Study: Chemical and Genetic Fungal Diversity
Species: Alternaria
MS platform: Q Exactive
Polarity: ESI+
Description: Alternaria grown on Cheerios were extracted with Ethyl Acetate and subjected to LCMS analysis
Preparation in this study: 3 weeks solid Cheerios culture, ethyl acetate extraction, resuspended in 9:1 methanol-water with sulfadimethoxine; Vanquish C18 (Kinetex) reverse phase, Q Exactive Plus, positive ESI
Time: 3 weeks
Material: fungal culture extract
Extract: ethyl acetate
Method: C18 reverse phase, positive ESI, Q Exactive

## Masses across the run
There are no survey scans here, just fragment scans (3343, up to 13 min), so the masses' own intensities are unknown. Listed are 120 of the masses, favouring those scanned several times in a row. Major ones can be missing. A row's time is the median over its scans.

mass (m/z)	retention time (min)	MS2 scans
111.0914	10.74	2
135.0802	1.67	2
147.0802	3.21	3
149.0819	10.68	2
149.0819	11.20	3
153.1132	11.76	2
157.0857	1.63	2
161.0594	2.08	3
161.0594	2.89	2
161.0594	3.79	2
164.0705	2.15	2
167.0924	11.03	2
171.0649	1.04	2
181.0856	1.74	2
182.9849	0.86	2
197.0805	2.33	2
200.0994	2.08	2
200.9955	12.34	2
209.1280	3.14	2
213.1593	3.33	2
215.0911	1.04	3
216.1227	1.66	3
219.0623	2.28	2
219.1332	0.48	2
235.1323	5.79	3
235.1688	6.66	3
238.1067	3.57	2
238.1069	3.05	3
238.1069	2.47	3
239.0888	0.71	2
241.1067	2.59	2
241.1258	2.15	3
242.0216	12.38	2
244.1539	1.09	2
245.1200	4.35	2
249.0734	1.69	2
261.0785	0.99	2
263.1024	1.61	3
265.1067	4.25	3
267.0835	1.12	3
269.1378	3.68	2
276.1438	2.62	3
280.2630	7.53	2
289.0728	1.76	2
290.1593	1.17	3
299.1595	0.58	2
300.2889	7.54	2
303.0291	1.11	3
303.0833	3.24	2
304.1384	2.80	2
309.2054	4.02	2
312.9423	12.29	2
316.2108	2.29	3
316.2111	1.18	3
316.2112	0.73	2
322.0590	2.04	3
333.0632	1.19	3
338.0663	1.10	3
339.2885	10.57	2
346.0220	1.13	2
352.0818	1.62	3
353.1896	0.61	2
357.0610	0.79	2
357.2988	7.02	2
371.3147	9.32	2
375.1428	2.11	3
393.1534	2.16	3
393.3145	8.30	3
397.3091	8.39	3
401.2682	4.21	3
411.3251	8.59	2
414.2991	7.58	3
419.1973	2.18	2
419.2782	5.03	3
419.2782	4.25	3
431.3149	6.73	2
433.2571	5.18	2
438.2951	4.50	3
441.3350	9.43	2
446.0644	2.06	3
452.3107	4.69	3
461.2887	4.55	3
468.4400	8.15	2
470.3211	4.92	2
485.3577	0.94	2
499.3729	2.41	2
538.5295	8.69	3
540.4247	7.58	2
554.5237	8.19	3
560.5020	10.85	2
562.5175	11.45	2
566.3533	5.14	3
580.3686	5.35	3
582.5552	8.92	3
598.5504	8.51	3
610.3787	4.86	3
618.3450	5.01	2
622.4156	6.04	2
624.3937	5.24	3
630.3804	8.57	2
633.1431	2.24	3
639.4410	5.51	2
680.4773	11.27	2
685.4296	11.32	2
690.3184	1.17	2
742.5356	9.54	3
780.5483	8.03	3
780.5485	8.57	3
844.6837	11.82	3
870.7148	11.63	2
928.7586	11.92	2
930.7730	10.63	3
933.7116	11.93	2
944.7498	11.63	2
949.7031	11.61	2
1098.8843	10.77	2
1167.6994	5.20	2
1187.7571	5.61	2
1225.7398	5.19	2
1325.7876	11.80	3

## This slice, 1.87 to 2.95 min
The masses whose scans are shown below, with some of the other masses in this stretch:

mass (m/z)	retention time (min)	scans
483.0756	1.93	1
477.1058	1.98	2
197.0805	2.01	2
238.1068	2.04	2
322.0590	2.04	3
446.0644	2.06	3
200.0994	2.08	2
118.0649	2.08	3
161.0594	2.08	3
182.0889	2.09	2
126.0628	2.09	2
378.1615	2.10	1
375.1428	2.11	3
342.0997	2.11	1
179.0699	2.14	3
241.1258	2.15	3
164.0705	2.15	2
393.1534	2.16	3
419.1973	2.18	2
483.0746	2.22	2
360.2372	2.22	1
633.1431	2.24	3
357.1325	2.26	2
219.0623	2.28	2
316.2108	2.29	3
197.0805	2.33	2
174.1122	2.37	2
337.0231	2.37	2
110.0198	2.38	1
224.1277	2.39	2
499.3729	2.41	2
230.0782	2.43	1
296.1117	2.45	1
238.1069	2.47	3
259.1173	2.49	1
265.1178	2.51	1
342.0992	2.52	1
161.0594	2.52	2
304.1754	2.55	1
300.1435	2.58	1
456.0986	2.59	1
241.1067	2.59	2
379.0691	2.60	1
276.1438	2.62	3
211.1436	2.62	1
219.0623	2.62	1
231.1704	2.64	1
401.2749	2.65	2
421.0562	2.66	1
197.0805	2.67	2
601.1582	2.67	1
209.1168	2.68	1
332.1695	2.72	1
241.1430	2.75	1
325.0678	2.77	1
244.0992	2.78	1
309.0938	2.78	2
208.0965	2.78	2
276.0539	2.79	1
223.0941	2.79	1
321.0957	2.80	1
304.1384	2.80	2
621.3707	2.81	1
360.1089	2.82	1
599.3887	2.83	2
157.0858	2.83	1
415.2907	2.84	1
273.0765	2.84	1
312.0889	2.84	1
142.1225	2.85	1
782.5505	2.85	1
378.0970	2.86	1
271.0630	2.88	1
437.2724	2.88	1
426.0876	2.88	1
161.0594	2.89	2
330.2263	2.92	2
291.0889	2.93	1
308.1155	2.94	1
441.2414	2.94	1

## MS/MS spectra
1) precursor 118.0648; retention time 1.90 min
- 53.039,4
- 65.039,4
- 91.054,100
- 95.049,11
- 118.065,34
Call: The ion is C8H8N+.
Peak assignments: 118.065 = precursor; 91.054 = C7H7+; 65.039 = C5H5+; 53.039 = C4H5+

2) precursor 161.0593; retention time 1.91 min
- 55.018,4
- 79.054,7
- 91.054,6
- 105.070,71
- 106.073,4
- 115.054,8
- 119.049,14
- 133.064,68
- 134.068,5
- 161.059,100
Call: The ion is C10H9O2+.
Peak assignments: 161.059 = precursor; 133.064 = C9H9O+; 119.049 = C8H7O+; 115.054 = C9H7+; 105.070 = C8H9+; 91.054 = C7H7+; 79.054 = C6H7+; 55.018 = C3H3O+

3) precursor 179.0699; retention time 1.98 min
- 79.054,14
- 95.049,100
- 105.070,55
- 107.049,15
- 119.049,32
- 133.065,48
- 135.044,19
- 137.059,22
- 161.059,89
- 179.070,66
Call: The ion is C10H11O3+.
Peak assignments: 179.070 = precursor; 161.059 = C10H9O2+; 137.059 = C8H9O2+; 135.044 = C8H7O2+; 133.065 = C9H9O+; 119.049 = C8H7O+; 107.049 = C7H7O+; 105.070 = C8H9+; 95.049 = C6H7O+; 79.054 = C6H7+

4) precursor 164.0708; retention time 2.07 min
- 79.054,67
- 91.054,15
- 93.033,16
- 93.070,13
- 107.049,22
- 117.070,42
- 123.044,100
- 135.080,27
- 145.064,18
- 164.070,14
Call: The ion is C9H10NO2+.
Peak assignments: 164.070 = precursor; 123.044 = C7H7O2+; 107.049 = C7H7O+; 93.070 = C7H9+; 93.033 = C6H5O+; 91.054 = C7H7+; 79.054 = C6H7+

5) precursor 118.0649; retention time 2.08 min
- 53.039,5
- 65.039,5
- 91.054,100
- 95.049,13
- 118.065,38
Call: The ion is C8H8N+.
Peak assignments: 118.065 = precursor; 91.054 = C7H7+; 65.039 = C5H5+; 53.039 = C4H5+

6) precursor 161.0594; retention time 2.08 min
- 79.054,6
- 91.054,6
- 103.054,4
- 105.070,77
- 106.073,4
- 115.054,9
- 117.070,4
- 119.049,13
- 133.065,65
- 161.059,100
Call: The ion is C10H9O2+.
Peak assignments: 161.059 = precursor; 133.065 = C9H9O+; 119.049 = C8H7O+; 117.070 = C9H9+; 115.054 = C9H7+; 105.070 = C8H9+; 103.054 = C8H7+; 91.054 = C7H7+; 79.054 = C6H7+

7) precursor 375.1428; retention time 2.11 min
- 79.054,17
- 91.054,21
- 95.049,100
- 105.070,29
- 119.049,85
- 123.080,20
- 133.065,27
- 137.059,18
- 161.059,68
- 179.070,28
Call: Ion formula probably C20H23O7+.
Peak assignments: 179.070 = C10H11O3+; 161.059 = C10H9O2+; 137.059 = C8H9O2+; 133.065 = C9H9O+; 123.080 = C8H11O+; 119.049 = C8H7O+; 105.070 = C8H9+; 95.049 = C6H7O+; 91.054 = C7H7+; 79.054 = C6H7+

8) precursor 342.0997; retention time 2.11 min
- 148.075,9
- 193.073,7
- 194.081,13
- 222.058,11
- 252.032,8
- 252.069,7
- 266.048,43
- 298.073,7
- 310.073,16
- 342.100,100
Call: Ion formula probably C15H20NO6S+.
Peak assignments: 342.100 = precursor; 310.073 = C14H16NO5S+; 298.073 = C13H16NO5S+; 266.048 = C12H12NO4S+; 252.069 = C12H14NO3S+; 252.032 = C11H10NO4S+; 222.058 = C11H12NO2S+; 194.081 = C10H12NO3+; 193.073 = C10H11NO3+•; 148.075 = C9H10NO+

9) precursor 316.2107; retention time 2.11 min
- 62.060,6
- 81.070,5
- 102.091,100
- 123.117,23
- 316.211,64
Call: C16H30NO5+; most likely C16H29NO5 as [M+H]+. No structure assigned. Class: Fatty Acyls.
Candidates for C16H29NO5 [M+H]+, with the chance of each: COC(=O)CCC(=O)OCCN1C(C)(C)CC(O)CC1(C)C 11%; CC1(C)CC(OC(=O)CCCC(=O)O)CC(C)(C)N1CCO (in silico) 3%; COC(=O)CCC(=O)OC1CC(C)(C)N(CCO)C(C)(C)C1 (in silico) 3%; something else 83%
Peak assignments: 316.211 = precursor; 123.117 = C9H15+; 102.091 = C5H12NO+; 81.070 = C6H9+; 62.060 = C2H8NO+

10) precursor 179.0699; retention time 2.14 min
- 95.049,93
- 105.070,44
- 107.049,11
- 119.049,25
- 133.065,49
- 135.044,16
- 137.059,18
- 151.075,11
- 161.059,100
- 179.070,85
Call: The ion is C10H11O3+.
Peak assignments: 179.070 = precursor; 161.059 = C10H9O2+; 151.075 = C9H11O2+; 137.059 = C8H9O2+; 135.044 = C8H7O2+; 133.065 = C9H9O+; 119.049 = C8H7O+; 107.049 = C7H7O+; 105.070 = C8H9+; 95.049 = C6H7O+

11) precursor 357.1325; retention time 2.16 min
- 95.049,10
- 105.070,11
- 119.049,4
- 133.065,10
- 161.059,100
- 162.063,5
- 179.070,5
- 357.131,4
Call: The ion is C20H21O6+.
Peak assignments: 357.131 = precursor; 179.070 = C10H11O3+; 161.059 = C10H9O2+; 133.065 = C9H9O+; 119.049 = C8H7O+; 105.070 = C8H9+; 95.049 = C6H7O+

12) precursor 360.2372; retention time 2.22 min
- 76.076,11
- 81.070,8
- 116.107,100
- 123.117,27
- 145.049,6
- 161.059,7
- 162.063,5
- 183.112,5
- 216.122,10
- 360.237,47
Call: C18H34NO6+; most likely C18H33NO6 as [M+H]+. No structure assigned.
Peak assignments: 360.237 = precursor; 216.122 = C10H18NO4+; 161.059 = C10H9O2+; 145.049 = C6H9O4+; 123.117 = C9H15+; 116.107 = C6H14NO+; 81.070 = C6H9+; 76.076 = C3H10NO+

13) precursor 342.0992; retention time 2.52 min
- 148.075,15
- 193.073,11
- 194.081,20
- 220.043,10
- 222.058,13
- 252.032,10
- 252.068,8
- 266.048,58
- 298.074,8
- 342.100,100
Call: Ion formula probably C15H20NO6S+.
Peak assignments: 342.100 = precursor; 298.074 = C13H16NO5S+; 266.048 = C12H12NO4S+; 252.068 = C12H14NO3S+; 252.032 = C11H10NO4S+; 222.058 = C11H12NO2S+; 220.043 = C11H10NO2S+; 194.081 = C10H12NO3+; 193.073 = C10H11NO3+•; 148.075 = C9H10NO+

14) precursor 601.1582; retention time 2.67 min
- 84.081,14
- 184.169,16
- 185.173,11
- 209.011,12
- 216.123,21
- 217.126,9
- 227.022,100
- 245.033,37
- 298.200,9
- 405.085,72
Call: Small ions: 84.081 C5H10N+.

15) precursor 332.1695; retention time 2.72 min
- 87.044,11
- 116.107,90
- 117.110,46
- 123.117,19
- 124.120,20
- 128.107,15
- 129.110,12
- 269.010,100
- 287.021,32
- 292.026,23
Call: Ion formula probably C15H26NO7+. This spectrum alone may not be enough to confirm it. Much of the strong signal is not assigned to this ion.

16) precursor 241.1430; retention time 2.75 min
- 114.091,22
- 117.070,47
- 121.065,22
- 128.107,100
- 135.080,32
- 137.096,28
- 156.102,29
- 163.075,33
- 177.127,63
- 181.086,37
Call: Mass differences fit CH2O2 + H2O to 177.127. Small ions: 137.096 C9H13O+, 135.080 C9H11O+, 121.065 C8H9O+.

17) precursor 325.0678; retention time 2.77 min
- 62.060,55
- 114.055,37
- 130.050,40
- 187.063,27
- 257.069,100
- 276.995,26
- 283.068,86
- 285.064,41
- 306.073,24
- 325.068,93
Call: The ion is C13H18KO7+. This ion alone may not settle the call. Much of the strong signal is not assigned to this ion.

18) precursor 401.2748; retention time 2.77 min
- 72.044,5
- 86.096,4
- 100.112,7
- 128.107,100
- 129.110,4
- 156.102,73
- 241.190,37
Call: Candidate ion formulas, none certain: C19H37N4O5+, score 0.82. The first would be C19H36N4O5 as [M+H]+. If C19H37N4O5+: assigned product ions: 241.190 C13H25N2O2+, 156.102 C8H14NO2+, 128.107 C7H14NO+, 100.112 C6H14N+, 86.096 C5H12N+, 72.044 C3H6NO+.

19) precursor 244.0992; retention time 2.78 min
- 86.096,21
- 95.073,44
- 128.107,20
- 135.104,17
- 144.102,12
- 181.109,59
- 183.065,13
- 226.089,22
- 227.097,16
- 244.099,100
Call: Mass differences fit H2O to 226.089. Candidate ion formulas, none certain: C11H18NO3S+, score 0.86. The first would be C11H17NO3S as [M+H]+. If C11H18NO3S+: fragment formulas: 226.089 C11H16NO2S+, 144.102 C7H14NO2+, 128.107 C7H14NO+, 86.096 C5H12N+.

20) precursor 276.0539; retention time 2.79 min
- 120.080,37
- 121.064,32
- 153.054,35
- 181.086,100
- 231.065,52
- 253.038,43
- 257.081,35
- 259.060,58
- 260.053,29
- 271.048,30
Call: Small ions: 153.054 C8H9O3+, 121.064 C8H9O+, 120.080 C8H10N+. Commonly read as 120.080 (phenylalanine immonium), though other structures fit.

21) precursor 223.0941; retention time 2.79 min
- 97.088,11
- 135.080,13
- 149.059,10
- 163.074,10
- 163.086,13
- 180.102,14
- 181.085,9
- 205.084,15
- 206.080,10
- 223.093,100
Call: C10H16NaO4+; most likely C10H16O4 as [M+Na]+. No structure assigned.
Peak assignments: 223.093 = precursor; 205.084 = C10H14NaO3+; 181.085 = C10H13O3+; 163.074 = C10H11O2+; 149.059 = C9H9O2+; 135.080 = C9H11O+

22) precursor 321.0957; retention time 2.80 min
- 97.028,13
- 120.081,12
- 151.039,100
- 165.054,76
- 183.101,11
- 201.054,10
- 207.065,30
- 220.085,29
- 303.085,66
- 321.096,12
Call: Mass differences fit H2O to 303.085. Small ions: 120.081 C8H10N+, 97.028 C5H5O2+.

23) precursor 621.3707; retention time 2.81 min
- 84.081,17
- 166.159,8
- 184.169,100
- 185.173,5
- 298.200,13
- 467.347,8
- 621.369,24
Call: Small ions: 166.159 C11H20N+, 84.081 C5H10N+. Commonly read as 84.081 (lysine or pipecolate immonium), though other structures fit.

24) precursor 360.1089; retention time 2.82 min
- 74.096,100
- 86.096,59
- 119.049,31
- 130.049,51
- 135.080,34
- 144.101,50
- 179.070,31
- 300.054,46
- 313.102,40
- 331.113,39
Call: Ion formula probably C15H22NO7S+. This scan alone may not settle the call.
Peak assignments: 300.054 = C12H14NO6S+; 179.070 = C10H11O3+; 144.101 = C7H14NO2+; 135.080 = C9H11O+; 130.049 = C5H8NO3+; 119.049 = C8H7O+; 86.096 = C5H12N+; 74.096 = C4H12N+

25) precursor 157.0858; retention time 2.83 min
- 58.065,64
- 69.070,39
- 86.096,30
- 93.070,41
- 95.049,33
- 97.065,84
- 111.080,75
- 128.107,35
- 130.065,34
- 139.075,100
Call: Mass differences fit H2O to 139.075, CH2O2 to 111.080, C2H4O2 to 97.065, CH2O2 + H2O to 93.070. Small ions: 111.080 C7H11O+, 97.065 C6H9O+, 95.049 C6H7O+, 93.070 C7H9+, 69.070 C5H9+.

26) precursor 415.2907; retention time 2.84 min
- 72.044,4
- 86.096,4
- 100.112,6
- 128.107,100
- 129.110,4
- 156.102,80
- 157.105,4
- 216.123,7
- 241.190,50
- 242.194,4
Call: Candidate ion formulas, none certain: C20H39N4O5+, score 0.52. The first would be C20H38N4O5 as [M+H]+. If C20H39N4O5+: assigned ions: 241.190 C13H25N2O2+, 216.123 C10H18NO4+, 156.102 C8H14NO2+, 128.107 C7H14NO+, 100.112 C6H14N+, 86.096 C5H12N+, 72.044 C3H6NO+.

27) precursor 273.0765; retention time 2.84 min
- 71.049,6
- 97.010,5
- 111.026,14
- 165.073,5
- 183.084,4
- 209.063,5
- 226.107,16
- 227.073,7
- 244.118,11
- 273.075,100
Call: Small ions: 71.049 C4H7O+.

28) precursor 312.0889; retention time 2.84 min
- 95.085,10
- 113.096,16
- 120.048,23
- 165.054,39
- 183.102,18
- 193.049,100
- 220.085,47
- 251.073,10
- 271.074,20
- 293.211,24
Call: Ion formula probably C14H18NO5S+. This ion alone may not settle the call.
Peak assignments: 251.073 = C13H15O3S+; 193.049 = C10H9O4+; 183.102 = C10H15O3+; 165.054 = C9H9O3+; 120.048 = C4H10NOS+; 113.096 = C7H13O+; 95.085 = C7H11+

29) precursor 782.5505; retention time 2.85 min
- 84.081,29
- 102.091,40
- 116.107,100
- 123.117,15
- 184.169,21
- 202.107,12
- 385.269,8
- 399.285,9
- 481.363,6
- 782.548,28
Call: Small ions: 123.117 C9H15+, 116.107 C6H14NO+, 102.091 C5H12NO+, 84.081 C5H10N+. Commonly read as 84.081 (lysine or pipecolate immonium), though other structures fit.

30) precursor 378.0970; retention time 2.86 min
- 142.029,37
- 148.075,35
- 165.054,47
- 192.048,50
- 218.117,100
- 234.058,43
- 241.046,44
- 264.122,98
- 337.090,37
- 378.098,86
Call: Candidate ion formulas, none certain: C16H21NNaO6S+, score 0.14.

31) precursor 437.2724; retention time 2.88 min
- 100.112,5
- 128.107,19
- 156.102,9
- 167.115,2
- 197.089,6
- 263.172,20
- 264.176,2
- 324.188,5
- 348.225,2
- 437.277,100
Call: Small ions: 156.102 C8H14NO2+, 128.107 C7H14NO+, 100.112 C6H14N+.

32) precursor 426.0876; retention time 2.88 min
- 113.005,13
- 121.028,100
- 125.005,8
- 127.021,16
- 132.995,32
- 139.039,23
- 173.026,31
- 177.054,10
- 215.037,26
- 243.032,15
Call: C15H24NO9S2+; most likely C15H20O9S2 as [M+NH4]+. No structure assigned.
Peak assignments: 243.032 = C10H11O5S+; 215.037 = C9H11O4S+; 177.054 = C10H9O3+; 173.026 = C7H9O3S+; 139.039 = C7H7O3+; 132.995 = C4H5O3S+; 127.021 = C6H7OS+; 125.005 = C6H5OS+; 121.028 = C7H5O2+; 113.005 = C5H5OS+

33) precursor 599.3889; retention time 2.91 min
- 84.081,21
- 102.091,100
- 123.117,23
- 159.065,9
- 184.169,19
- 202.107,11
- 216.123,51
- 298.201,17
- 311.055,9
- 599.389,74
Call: Candidate ion formulas, none certain: C31H55N2O9+, score 0.60. If C31H55N2O9+: peaks explained: 298.201 C16H28NO4+, 216.123 C10H18NO4+, 202.107 C9H16NO4+, 184.169 C11H22NO+, 159.065 C7H11O4+, 123.117 C9H15+, 102.091 C5H12NO+, 84.081 C5H10N+.

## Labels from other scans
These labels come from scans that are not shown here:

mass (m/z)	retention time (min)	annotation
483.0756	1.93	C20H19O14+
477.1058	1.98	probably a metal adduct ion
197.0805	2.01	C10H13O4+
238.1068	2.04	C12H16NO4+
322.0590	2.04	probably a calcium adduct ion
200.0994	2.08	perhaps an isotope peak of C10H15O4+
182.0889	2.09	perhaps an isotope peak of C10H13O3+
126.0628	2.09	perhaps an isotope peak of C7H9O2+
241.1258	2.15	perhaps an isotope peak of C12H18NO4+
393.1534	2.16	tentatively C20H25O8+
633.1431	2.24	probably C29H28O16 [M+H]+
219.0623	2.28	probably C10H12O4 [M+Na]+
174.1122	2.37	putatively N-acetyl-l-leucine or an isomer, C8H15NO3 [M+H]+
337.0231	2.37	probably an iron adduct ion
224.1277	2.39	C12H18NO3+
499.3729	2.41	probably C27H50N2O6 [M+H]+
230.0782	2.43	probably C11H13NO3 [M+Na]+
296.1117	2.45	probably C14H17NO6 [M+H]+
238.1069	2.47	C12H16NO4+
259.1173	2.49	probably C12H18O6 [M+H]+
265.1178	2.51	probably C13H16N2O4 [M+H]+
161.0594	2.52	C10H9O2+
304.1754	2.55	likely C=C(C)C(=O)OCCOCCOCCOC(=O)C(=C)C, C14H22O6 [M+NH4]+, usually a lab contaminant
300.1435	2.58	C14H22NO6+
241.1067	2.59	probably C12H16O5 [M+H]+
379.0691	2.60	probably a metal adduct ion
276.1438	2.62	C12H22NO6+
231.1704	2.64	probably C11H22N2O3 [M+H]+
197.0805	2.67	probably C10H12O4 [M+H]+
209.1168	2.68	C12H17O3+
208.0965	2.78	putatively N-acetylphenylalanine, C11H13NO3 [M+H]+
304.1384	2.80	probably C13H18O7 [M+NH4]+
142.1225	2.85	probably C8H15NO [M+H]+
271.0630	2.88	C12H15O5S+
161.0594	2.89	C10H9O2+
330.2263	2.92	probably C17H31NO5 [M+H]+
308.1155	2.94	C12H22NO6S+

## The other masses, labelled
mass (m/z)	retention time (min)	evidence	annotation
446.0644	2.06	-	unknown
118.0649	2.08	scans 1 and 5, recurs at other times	C8H8N+ (perhaps background, or a peak's tail)
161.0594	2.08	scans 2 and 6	C10H9O2+
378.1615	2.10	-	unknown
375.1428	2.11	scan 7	tentatively C20H23O7+
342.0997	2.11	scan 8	tentatively C15H20NO6S+
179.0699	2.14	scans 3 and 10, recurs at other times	C10H11O3+ (perhaps background, or a peak's tail)
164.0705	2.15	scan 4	C9H10NO2+
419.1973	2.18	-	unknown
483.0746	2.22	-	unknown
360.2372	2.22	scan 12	probably C18H33NO6 [M+H]+
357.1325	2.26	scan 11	C20H21O6+
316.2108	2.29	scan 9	probably C16H29NO5 [M+H]+
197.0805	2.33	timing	probably [M+H]+ of the molecule that gives 219.0623 (C10H12O4)
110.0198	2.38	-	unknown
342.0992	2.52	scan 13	tentatively C15H20NO6S+
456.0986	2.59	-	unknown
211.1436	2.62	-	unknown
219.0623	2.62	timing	probably [M+Na]+ of the molecule that gives 197.0805 (C10H12O4)
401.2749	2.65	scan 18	unknown
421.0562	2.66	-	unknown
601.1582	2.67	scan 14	unknown
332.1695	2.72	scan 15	tentatively C15H26NO7+ (the spectrum may be mixed)
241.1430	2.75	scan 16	unknown
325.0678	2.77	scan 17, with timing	probably [M+K]+ of the molecule that gives 304.1384 (C13H18O7)
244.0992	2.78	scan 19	unknown
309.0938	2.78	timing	probably [M+Na]+ of the molecule that gives 304.1384 (C13H18O7)
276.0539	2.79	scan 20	unknown
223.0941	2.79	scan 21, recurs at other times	probably C10H16O4 [M+Na]+ (perhaps background, or a peak's tail)
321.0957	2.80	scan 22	unknown
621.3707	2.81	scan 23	unknown
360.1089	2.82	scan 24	tentatively C15H22NO7S+
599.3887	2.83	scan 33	unknown
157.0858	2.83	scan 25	unknown
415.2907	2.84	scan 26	unknown
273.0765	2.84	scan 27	unknown
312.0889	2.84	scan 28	tentatively C14H18NO5S+
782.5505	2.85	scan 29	unknown
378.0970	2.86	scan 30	unknown
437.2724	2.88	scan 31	unknown
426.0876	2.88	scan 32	probably C15H20O9S2 [M+NH4]+
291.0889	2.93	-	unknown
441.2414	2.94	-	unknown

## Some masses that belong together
- At 2.28 min, 2 masses probably come from one molecule, C10H12O4: 219.0623 [M+Na]+ and 197.0805 [M+H]+.
- At 2.67 min, 2 masses probably come from one molecule, C10H12O4: 197.0805 [M+H]+ and 219.0623 [M+Na]+.
- At 2.80 min, 3 masses probably come from one molecule, C13H18O7: 304.1384 [M+NH4]+, 309.0938 [M+Na]+ and 325.0678 [M+K]+.